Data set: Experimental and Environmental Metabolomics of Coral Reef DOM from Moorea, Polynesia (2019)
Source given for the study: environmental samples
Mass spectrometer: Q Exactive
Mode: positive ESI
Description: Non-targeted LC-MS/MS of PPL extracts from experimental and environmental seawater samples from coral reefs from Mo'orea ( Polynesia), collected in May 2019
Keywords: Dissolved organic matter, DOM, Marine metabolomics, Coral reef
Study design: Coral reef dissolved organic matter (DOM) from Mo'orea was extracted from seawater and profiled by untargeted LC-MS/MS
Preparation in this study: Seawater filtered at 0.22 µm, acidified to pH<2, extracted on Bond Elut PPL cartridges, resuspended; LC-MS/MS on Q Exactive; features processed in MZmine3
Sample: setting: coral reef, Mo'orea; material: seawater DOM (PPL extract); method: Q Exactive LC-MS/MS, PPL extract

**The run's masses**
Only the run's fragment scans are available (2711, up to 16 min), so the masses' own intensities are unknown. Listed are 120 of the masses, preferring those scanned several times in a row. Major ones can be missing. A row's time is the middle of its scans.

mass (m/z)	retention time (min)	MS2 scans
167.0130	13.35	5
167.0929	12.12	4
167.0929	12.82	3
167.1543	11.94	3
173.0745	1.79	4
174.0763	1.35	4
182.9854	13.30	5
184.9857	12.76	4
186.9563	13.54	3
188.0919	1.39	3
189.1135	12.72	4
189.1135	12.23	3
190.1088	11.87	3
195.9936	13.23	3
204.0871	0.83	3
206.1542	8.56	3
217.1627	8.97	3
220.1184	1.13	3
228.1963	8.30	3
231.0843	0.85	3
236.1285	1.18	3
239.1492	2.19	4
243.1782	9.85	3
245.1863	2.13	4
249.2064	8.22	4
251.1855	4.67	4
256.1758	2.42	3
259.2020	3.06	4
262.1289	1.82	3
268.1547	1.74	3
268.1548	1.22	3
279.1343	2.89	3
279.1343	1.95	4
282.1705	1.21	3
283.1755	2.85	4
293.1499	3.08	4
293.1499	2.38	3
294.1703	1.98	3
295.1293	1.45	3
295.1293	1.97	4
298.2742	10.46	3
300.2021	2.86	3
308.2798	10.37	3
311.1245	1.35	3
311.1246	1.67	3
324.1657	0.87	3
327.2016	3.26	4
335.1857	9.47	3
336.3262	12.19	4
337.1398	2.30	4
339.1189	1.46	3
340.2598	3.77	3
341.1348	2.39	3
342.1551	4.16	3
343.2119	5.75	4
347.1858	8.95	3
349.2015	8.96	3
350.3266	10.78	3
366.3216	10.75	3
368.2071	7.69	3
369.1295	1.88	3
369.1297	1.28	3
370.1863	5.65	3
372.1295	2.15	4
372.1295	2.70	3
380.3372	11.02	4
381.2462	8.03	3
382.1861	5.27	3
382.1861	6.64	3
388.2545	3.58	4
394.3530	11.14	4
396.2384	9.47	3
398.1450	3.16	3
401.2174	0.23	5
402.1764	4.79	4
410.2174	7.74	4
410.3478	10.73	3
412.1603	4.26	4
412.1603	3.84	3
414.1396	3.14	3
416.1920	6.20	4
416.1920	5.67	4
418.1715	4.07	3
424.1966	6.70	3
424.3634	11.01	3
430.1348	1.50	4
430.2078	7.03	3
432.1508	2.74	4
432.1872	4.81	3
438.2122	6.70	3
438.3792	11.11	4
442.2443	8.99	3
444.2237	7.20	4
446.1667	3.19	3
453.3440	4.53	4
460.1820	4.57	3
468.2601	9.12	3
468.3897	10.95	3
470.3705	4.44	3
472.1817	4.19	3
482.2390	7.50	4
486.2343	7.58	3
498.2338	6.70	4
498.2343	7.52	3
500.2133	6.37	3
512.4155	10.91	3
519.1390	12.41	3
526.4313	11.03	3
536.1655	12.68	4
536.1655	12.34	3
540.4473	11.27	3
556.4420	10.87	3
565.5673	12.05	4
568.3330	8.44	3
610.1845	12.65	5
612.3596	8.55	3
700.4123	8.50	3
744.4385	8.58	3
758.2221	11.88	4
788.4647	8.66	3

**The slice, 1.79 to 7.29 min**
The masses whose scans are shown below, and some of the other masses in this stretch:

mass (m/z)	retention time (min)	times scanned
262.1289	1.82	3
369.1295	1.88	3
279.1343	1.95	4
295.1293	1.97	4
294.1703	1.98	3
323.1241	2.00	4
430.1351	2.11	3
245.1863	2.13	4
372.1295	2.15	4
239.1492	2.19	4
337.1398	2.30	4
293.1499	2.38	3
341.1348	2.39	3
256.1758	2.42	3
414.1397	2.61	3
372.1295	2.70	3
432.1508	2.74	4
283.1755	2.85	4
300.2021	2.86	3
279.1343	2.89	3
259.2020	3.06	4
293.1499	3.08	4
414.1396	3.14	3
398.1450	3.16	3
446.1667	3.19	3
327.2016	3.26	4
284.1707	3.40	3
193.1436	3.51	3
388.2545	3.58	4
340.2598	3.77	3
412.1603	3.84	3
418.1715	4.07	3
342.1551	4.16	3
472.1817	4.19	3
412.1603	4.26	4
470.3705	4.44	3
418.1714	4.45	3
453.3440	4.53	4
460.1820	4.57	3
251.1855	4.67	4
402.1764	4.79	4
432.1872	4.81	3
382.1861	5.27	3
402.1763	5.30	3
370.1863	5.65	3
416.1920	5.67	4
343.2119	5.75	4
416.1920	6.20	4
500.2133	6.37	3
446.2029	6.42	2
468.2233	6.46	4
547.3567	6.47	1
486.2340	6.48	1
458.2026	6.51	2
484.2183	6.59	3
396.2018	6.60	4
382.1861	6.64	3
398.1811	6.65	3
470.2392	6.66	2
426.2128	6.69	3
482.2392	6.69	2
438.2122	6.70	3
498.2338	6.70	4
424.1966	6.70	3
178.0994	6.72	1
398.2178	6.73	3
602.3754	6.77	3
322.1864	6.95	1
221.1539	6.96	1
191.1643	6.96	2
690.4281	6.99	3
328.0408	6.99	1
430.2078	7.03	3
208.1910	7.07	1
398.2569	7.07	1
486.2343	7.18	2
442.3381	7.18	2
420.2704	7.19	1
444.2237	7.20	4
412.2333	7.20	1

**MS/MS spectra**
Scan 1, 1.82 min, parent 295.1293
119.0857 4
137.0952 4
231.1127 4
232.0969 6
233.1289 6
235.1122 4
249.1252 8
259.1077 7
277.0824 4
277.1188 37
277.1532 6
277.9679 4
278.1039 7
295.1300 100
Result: Ion formula C14H19N2O5+; adduct and structure open.
Peak formulas, by exact mass: m/z 295.1300 C14H19N2O5+ precursor; m/z 277.1188 C14H17N2O4+ (loss of H2O); m/z 259.1077 C14H15N2O3+ (loss of 2 H2O); m/z 233.1289 C13H17N2O2+ (loss of CH2O3); m/z 232.0969 C13H14NO3+ (loss of CH5NO2); m/z 231.1127 C13H15N2O2+ (loss of CH2O2 + H2O); m/z 119.0857 C9H11+ (loss of C5H8N2O5)

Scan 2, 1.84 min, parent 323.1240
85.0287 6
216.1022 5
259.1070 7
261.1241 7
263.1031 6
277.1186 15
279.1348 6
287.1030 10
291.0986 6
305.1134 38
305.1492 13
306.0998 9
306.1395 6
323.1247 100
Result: Ion formula C15H19N2O6+; adduct and structure open.
Peak formulas, by exact mass: m/z 323.1247 C15H19N2O6+ precursor; m/z 305.1134 C15H17N2O5+ (loss of H2O); m/z 291.0986 C14H15N2O5+ (loss of CH4O); m/z 287.1030 C15H15N2O4+ (loss of 2 H2O); m/z 279.1348 C14H19N2O4+ (loss of CO2); m/z 277.1186 C14H17N2O4+ (loss of CH2O2); m/z 263.1031 C13H15N2O4+ (loss of C2H4O2); m/z 261.1241 C14H17N2O3+ (loss of CH2O3); m/z 216.1022 C13H14NO2+ (loss of C2H5NO4); m/z 85.0287 C4H5O2+

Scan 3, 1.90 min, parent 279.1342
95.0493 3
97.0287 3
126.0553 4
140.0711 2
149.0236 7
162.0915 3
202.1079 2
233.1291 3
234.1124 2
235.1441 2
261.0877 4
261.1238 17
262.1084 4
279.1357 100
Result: Ion formula C14H19N2O4+; adduct and structure open.
Peak formulas, by exact mass: m/z 279.1357 C14H19N2O4+ precursor; m/z 262.1084 C14H16NO4+ (loss of NH3); m/z 261.1238 C14H17N2O3+ (loss of H2O); m/z 235.1441 C13H19N2O2+ (loss of CO2); m/z 234.1124 C13H16NO3+ (loss of CH3NO); m/z 233.1291 C13H17N2O2+ (loss of CH2O2); m/z 202.1079 C9H16NO4+ (loss of C5H3N); m/z 162.0915 C10H12NO+ (loss of C4H7NO3); m/z 149.0236 C8H5O3+ (loss of C6H14N2O); m/z 140.0711 C7H10NO2+ (loss of C7H9NO2); m/z 126.0553 C6H8NO2+ (loss of C8H11NO2); m/z 97.0287 C5H5O2+ (loss of C9H14N2O2); m/z 95.0493 C6H7O+ (loss of C8H12N2O3)

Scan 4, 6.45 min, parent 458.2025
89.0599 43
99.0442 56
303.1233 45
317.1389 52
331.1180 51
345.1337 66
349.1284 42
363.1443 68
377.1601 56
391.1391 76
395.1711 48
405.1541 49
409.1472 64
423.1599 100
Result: Likely formula C21H28O10 ([M+NH4]+, ion C21H32NO10+).
Peak formulas, by exact mass: m/z 405.1541 C21H25O8+ (loss of 2 H2O + NH3); m/z 395.1711 C20H27O8+ (loss of CH5NO2); m/z 391.1391 C20H23O8+; m/z 377.1601 C20H25O7+; m/z 363.1443 C19H23O7+; m/z 349.1284 C18H21O7+; m/z 345.1337 C19H21O6+; m/z 331.1180 C18H19O6+; m/z 317.1389 C18H21O5+; m/z 99.0442 C5H7O2+; m/z 89.0599 C4H9O2+

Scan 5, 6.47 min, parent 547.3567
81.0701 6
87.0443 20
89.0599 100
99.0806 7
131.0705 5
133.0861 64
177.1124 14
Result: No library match. Formula: undetermined. By mass alone: 133.0861 C6H13O3+, 99.0806 C6H11O+, 89.0599 C4H9O2+, 87.0443 C4H7O2+, 81.0701 C6H9+. Possible markers: 133.0861 (polyethylene glycol unit), 89.0599 (polyethylene glycol unit).

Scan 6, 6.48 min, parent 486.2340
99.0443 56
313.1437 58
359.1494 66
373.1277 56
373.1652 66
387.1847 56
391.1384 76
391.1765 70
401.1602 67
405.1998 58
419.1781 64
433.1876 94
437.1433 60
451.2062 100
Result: Ion formula C23H36NO10+; adduct and structure open.
Peak formulas, by exact mass: m/z 433.1876 C23H29O8+ (loss of 2 H2O + NH3); m/z 419.1781 C18H29NO10+•; m/z 405.1998 C18H31NO9+•; m/z 401.1602 C22H25O7+; m/z 391.1765 C21H27O7+; m/z 391.1384 C20H23O8+; m/z 373.1652 C21H25O6+; m/z 373.1277 C20H21O7+; m/z 359.1494 C20H23O6+; m/z 99.0443 C5H7O2+

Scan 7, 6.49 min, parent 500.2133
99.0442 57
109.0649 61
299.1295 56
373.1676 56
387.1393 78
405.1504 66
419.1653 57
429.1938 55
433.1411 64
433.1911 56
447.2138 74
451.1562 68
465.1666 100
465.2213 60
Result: Ion formula C23H34NO11+; adduct and structure open.
Peak formulas, by exact mass: m/z 109.0649 C7H9O+; m/z 99.0442 C5H7O2+

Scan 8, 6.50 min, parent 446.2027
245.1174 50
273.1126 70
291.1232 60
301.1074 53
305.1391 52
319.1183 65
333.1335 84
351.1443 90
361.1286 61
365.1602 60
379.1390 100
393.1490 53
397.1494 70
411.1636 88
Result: Likely formula C20H28O10 ([M+NH4]+, ion C20H32NO10+).
Peak formulas, by exact mass: m/z 397.1494 C19H25O9+; m/z 379.1390 C19H23O8+; m/z 365.1602 C19H25O7+; m/z 361.1286 C19H21O7+; m/z 351.1443 C18H23O7+; m/z 333.1335 C18H21O6+; m/z 319.1183 C17H19O6+; m/z 305.1391 C17H21O5+; m/z 301.1074 C17H17O5+; m/z 245.1174 C15H17O3+

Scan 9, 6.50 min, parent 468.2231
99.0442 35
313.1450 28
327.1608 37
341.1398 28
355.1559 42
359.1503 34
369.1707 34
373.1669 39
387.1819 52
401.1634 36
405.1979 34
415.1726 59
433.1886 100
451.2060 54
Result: Likely formula C23H30O9 ([M+NH4]+, ion C23H34NO9+).

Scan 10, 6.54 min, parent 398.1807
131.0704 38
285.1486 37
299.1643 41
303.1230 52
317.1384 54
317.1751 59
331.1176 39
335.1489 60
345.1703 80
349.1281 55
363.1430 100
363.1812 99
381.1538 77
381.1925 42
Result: Likely formula C19H24O8 ([M+NH4]+, ion C19H28NO8+).
Peak formulas, by exact mass: m/z 381.1538 C19H25O8+ (loss of NH3); m/z 349.1281 C18H21O7+; m/z 335.1489 C18H23O6+ (loss of CH5NO2); m/z 331.1176 C18H19O6+; m/z 317.1384 C18H21O5+; m/z 303.1230 C17H19O5+; m/z 285.1486 C18H21O3+; m/z 131.0704 C6H11O3+

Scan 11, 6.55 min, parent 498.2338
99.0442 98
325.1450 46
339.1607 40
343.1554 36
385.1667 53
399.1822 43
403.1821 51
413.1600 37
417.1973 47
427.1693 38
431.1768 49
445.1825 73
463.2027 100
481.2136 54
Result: Ion formula C24H36NO10+; adduct and structure open.
Peak formulas, by exact mass: m/z 413.1600 C23H25O7+; m/z 339.1607 C21H23O4+; m/z 99.0442 C5H7O2+

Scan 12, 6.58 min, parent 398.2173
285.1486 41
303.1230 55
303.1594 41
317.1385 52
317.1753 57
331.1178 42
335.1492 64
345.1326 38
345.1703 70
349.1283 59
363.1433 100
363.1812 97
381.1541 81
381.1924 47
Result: Likely formula C20H28O7 ([M+NH4]+, ion C20H32NO7+).
Peak formulas, by exact mass: m/z 381.1924 C20H29O7+ (loss of NH3); m/z 363.1812 C20H27O6+ (loss of H2O + NH3); m/z 345.1703 C20H25O5+ (loss of 2 H2O + NH3); m/z 335.1492 C18H23O6+; m/z 317.1753 C19H25O4+; m/z 317.1385 C18H21O5+; m/z 303.1594 C18H23O4+; m/z 303.1230 C17H19O5+; m/z 285.1486 C18H21O3+

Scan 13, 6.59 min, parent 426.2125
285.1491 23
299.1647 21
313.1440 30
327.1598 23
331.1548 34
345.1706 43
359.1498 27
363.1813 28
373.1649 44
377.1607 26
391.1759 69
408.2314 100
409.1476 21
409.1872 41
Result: Likely formula C21H28O8 ([M+NH4]+, ion C21H32NO8+).
Peak formulas, by exact mass: m/z 409.1872 C21H29O8+ (loss of NH3); m/z 391.1759 C21H27O7+ (loss of H2O + NH3); m/z 377.1607 C20H25O7+; m/z 373.1649 C21H25O6+ (loss of 2 H2O + NH3); m/z 363.1813 C20H27O6+ (loss of CH5NO2); m/z 359.1498 C20H23O6+; m/z 345.1706 C20H25O5+; m/z 331.1548 C19H23O5+; m/z 327.1598 C20H23O4+; m/z 313.1440 C19H21O4+; m/z 299.1647 C19H23O3+; m/z 285.1491 C18H21O3+

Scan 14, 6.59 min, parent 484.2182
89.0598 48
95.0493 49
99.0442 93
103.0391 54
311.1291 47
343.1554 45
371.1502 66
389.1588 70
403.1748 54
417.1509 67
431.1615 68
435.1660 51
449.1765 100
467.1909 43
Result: Likely formula C23H30O10 ([M+NH4]+, ion C23H34NO10+).
Peak formulas, by exact mass: m/z 467.1909 C23H31O10+ (loss of NH3); m/z 435.1660 C22H27O9+; m/z 403.1748 C22H27O7+; m/z 389.1588 C21H25O7+; m/z 371.1502 C21H23O6+; m/z 343.1554 C20H23O5+; m/z 103.0391 C4H7O3+; m/z 99.0442 C5H7O2+; m/z 95.0493 C6H7O+; m/z 89.0598 C4H9O2+

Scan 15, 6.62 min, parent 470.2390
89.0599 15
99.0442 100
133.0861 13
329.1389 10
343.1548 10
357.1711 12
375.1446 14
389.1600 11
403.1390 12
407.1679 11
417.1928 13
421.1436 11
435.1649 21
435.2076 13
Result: Likely formula C23H32O9 ([M+NH4]+, ion C23H36NO9+).
Peak formulas, by exact mass: m/z 417.1928 C23H29O7+ (loss of 2 H2O + NH3); m/z 389.1600 C21H25O7+; m/z 375.1446 C20H23O7+; m/z 357.1711 C21H25O5+; m/z 343.1548 C20H23O5+; m/z 133.0861 C6H13O3+; m/z 99.0442 C5H7O2+; m/z 89.0599 C4H9O2+

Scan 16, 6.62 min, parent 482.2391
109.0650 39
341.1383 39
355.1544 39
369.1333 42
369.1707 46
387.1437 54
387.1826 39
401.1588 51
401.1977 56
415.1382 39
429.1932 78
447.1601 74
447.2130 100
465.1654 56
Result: Ion formula C24H36NO9+; adduct and structure open.
Peak formulas, by exact mass: m/z 401.1977 C23H29O6+; m/z 401.1588 C22H25O7+; m/z 387.1437 C21H23O7+; m/z 369.1707 C22H25O5+; m/z 369.1333 C21H21O6+; m/z 355.1544 C21H23O5+; m/z 109.0650 C7H9O+

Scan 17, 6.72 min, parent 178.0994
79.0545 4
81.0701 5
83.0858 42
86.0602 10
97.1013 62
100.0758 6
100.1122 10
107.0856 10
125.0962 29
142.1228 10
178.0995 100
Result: [M+H]+ of C8H16ClNO; best candidate, uncertain: 8-chlorooctanamide, NC(=O)CCCCCCCCl. Class: Fatty Acyls.
Peak formulas, by exact mass: m/z 178.0995 C8H17ClNO+ precursor; m/z 142.1228 C8H16NO+ (loss of HCl); m/z 100.1122 C6H14N+ (loss of C2H3ClO); m/z 100.0758 C5H10NO+ (loss of C3H7Cl); m/z 97.1013 C7H13+ (loss of CH4ClNO); m/z 86.0602 C4H8NO+ (loss of C4H9Cl); m/z 83.0858 C6H11+ (loss of C2H6ClNO); m/z 81.0701 C6H9+; m/z 79.0545 C6H7+
Candidates for C8H16ClNO [M+H]+, with the chance of each: 8-chlorooctanamide, NC(=O)CCCCCCCCl (64%); none of these (36%)

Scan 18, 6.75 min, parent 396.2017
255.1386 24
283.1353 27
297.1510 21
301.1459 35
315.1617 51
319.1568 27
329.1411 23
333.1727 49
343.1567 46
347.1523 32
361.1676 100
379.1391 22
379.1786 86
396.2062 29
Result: Ion formula C20H30NO7+; adduct and structure open. This scan alone may not settle the call.

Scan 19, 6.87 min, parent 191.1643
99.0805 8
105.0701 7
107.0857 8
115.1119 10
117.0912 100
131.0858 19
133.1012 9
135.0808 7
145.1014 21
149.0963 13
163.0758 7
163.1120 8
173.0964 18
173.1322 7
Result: Likely formula C10H22O3 ([M+H]+, ion C10H23O3+).
Peak formulas, by exact mass: m/z 117.0912 C6H13O2+ (loss of C4H10O); m/z 115.1119 C7H15O+ (loss of C3H8O2); m/z 107.0857 C8H11+; m/z 99.0805 C6H11O+

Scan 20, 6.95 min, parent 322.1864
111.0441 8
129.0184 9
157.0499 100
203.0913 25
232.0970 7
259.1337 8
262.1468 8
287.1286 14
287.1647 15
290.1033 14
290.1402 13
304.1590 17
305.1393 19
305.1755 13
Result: Likely formula C14H24O7 ([M+NH4]+, ion C14H28NO7+).
Peak formulas, by exact mass: m/z 203.0913 C9H15O5+ (loss of C5H13NO2); m/z 157.0499 C7H9O4+; m/z 129.0184 C5H5O4+; m/z 111.0441 C6H7O2+

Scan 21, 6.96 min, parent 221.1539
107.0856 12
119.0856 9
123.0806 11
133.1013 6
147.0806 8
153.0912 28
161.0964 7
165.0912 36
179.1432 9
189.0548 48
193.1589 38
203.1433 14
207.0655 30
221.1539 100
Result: Ion formula C14H21O2+; adduct and structure open.
Peak formulas, by exact mass: m/z 221.1539 C14H21O2+ precursor; m/z 203.1433 C14H19O+ (loss of H2O); m/z 193.1589 C13H21O+ (loss of CO); m/z 179.1432 C12H19O+ (loss of C2H2O); m/z 165.0912 C10H13O2+ (loss of C4H8); m/z 161.0964 C11H13O+ (loss of C3H8O); m/z 153.0912 C9H13O2+ (loss of C5H8); m/z 147.0806 C10H11O+ (loss of C4H10O); m/z 133.1013 C10H13+ (loss of C4H8O2); m/z 123.0806 C8H11O+ (loss of C6H10O); m/z 119.0856 C9H11+ (loss of C5H10O2); m/z 107.0856 C8H11+ (loss of C6H10O2)

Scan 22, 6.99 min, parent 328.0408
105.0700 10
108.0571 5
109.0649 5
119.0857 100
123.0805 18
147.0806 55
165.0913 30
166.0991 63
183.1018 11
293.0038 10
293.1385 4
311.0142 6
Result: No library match. Tentative formulas, best first: C14H15ClNO4S+, score 0.35. By mass alone: 123.0805 C8H11O+, 119.0857 C9H11+, 105.0700 C8H9+.

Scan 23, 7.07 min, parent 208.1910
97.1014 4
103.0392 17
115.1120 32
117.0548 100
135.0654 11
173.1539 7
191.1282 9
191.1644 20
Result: Likely formula C10H22O3 ([M+NH4]+, ion C10H26NO3+). Some main peaks are unassigned, so the spectrum may be mixed.

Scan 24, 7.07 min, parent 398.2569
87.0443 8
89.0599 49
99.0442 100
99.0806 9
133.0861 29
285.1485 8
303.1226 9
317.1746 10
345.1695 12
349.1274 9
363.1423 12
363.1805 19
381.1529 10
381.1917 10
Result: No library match. Tentative formulas, best first: C18H40NO6S+, score 0.09. By mass alone: 133.0861 C6H13O3+, 99.0806 C6H11O+, 99.0442 C5H7O2+, 89.0599 C4H9O2+, 87.0443 C4H7O2+. Possible markers: 133.0861 (polyethylene glycol unit), 89.0599 (polyethylene glycol unit).

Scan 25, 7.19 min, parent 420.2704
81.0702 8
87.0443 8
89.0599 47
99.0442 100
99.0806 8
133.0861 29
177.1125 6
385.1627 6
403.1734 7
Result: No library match. Tentative formulas, best first: C19H38N3O7+, score 0.28. By mass alone: 133.0861 C6H13O3+, 99.0806 C6H11O+, 99.0442 C5H7O2+, 89.0599 C4H9O2+, 87.0443 C4H7O2+, 81.0702 C6H9+. Possible markers: 133.0861 (polyethylene glycol unit), 89.0599 (polyethylene glycol unit).

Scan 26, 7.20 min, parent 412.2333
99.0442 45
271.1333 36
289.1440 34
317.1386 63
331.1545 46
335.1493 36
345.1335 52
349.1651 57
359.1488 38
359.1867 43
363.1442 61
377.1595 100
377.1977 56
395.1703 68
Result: Likely formula C21H30O7 ([M+NH4]+, ion C21H34NO7+).
Peak formulas, by exact mass: m/z 359.1867 C21H27O5+ (loss of 2 H2O + NH3); m/z 349.1651 C19H25O6+; m/z 335.1493 C18H23O6+; m/z 331.1545 C19H23O5+; m/z 317.1386 C18H21O5+; m/z 99.0442 C5H7O2+

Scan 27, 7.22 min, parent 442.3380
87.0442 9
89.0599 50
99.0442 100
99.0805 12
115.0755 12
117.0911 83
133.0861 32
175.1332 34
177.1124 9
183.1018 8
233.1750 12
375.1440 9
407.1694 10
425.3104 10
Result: Tentatively PPG (7), CC(O)COC(C)COC(C)COC(C)COC(C)COC(C)COC(C)CO or a related isomer (C21H44O8, [M+NH4]+).
Peak formulas, by exact mass: m/z 425.3104 C21H45O8+ (loss of NH3); m/z 233.1750 C12H25O4+; m/z 183.1018 C10H15O3+; m/z 177.1124 C8H17O4+; m/z 175.1332 C9H19O3+; m/z 133.0861 C6H13O3+; m/z 117.0911 C6H13O2+; m/z 115.0755 C6H11O2+; m/z 99.0805 C6H11O+; m/z 99.0442 C5H7O2+; m/z 89.0599 C4H9O2+; m/z 87.0442 C4H7O2+
Candidates for C21H44O8 [M+NH4]+, with the chance of each: PPG (7), CC(O)COC(C)COC(C)COC(C)COC(C)COC(C)COC(C)CO (8%); OCCCOCCCOCCCOCCCOCCCOCCCOCCCO (3%); none of these (89%)

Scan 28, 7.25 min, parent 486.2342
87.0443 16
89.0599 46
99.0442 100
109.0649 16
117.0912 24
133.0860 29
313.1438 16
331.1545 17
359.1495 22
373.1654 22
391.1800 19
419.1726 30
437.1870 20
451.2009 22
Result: Likely formula C23H32O10 ([M+NH4]+, ion C23H36NO10+).
Peak formulas, by exact mass: m/z 373.1654 C21H25O6+; m/z 359.1495 C20H23O6+; m/z 133.0860 C6H13O3+; m/z 117.0912 C6H13O2+; m/z 109.0649 C7H9O+; m/z 99.0442 C5H7O2+; m/z 89.0599 C4H9O2+; m/z 87.0443 C4H7O2+

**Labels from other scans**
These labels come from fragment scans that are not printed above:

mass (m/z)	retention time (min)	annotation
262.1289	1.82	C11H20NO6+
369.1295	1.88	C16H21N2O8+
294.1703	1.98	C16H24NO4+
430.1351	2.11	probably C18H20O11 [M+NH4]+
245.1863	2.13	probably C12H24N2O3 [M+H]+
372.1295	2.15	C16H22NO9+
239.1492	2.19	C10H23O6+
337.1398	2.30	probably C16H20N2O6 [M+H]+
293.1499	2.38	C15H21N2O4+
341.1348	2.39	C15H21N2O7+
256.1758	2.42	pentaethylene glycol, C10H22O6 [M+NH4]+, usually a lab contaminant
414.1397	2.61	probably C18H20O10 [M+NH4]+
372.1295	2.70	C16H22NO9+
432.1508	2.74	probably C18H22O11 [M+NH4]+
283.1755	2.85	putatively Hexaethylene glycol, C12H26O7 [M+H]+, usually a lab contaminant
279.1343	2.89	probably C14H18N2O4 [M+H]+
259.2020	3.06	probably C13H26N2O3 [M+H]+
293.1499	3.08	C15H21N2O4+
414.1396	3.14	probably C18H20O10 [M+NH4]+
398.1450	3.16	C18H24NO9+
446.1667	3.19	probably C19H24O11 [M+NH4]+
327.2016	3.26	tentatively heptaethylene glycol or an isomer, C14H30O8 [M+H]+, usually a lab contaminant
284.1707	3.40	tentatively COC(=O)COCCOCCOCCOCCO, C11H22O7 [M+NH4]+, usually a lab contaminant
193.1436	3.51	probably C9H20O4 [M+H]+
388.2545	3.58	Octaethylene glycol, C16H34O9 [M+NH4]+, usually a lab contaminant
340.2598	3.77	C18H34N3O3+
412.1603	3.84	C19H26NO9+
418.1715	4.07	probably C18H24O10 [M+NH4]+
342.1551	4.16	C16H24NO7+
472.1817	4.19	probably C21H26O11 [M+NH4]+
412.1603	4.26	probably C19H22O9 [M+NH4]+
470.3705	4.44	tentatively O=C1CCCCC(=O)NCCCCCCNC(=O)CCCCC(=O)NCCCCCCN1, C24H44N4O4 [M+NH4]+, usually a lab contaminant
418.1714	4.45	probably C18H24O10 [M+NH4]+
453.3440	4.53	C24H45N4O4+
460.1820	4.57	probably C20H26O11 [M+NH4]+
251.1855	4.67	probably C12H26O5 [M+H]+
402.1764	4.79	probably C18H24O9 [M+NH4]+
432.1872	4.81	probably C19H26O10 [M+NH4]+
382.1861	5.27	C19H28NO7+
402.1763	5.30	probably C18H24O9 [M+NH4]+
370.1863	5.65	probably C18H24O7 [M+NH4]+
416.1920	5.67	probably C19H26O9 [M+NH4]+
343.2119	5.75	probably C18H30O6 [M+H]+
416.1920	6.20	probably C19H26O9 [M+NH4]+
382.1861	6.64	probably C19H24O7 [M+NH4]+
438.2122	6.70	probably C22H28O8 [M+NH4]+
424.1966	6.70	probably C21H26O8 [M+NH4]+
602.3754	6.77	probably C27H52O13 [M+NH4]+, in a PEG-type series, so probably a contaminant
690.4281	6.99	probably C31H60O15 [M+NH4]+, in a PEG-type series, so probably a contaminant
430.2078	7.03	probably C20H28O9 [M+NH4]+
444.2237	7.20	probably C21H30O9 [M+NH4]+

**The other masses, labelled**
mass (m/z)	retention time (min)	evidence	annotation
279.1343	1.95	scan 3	C14H19N2O4+
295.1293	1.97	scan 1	C14H19N2O5+
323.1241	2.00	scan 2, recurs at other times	C15H19N2O6+ (perhaps background, or a peak's tail)
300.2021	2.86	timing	probably [M+NH4]+ of the molecule that gives 283.1755 (putatively Hexaethylene glycol), usually a lab contaminant
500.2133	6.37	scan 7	C23H34NO11+
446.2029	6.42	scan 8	probably C20H28O10 [M+NH4]+
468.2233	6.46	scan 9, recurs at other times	probably C23H30O9 [M+NH4]+ (perhaps background, or a peak's tail)
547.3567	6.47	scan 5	no label
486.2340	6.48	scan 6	C23H36NO10+
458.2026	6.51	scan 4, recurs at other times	probably C21H28O10 [M+NH4]+ (perhaps background, or a peak's tail)
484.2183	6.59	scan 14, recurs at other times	probably C23H30O10 [M+NH4]+ (perhaps background, or a peak's tail)
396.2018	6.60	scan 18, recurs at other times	probably C20H30NO7+ (perhaps background, or a peak's tail)
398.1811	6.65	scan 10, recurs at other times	probably C19H24O8 [M+NH4]+ (perhaps background, or a peak's tail)
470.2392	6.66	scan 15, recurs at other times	probably C23H32O9 [M+NH4]+ (perhaps background, or a peak's tail)
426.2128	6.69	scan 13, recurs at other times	probably C21H28O8 [M+NH4]+ (perhaps background, or a peak's tail)
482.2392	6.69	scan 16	C24H36NO9+
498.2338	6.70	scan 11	C24H36NO10+
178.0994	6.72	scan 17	tentatively 8-chlorooctanamide, C8H16ClNO [M+H]+
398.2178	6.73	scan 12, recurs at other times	probably C20H28O7 [M+NH4]+ (perhaps background, or a peak's tail)
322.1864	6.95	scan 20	probably C14H24O7 [M+NH4]+
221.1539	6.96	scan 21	C14H21O2+
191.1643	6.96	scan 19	probably C10H22O3 [M+H]+
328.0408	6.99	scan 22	no label
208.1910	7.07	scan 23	probably C10H22O3 [M+NH4]+ (the spectrum may be mixed)
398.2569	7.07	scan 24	no label
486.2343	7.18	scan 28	probably C23H32O10 [M+NH4]+
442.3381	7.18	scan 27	tentatively PPG (7) or an isomer, C21H44O8 [M+NH4]+, usually a lab contaminant
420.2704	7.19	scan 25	no label
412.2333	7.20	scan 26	probably C21H30O7 [M+NH4]+

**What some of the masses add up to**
- At 2.85 min, 2 masses probably come from one molecule, putatively Hexaethylene glycol (C12H26O7), usually a lab contaminant: 283.1755 [M+H]+ and 300.2021 [M+NH4]+.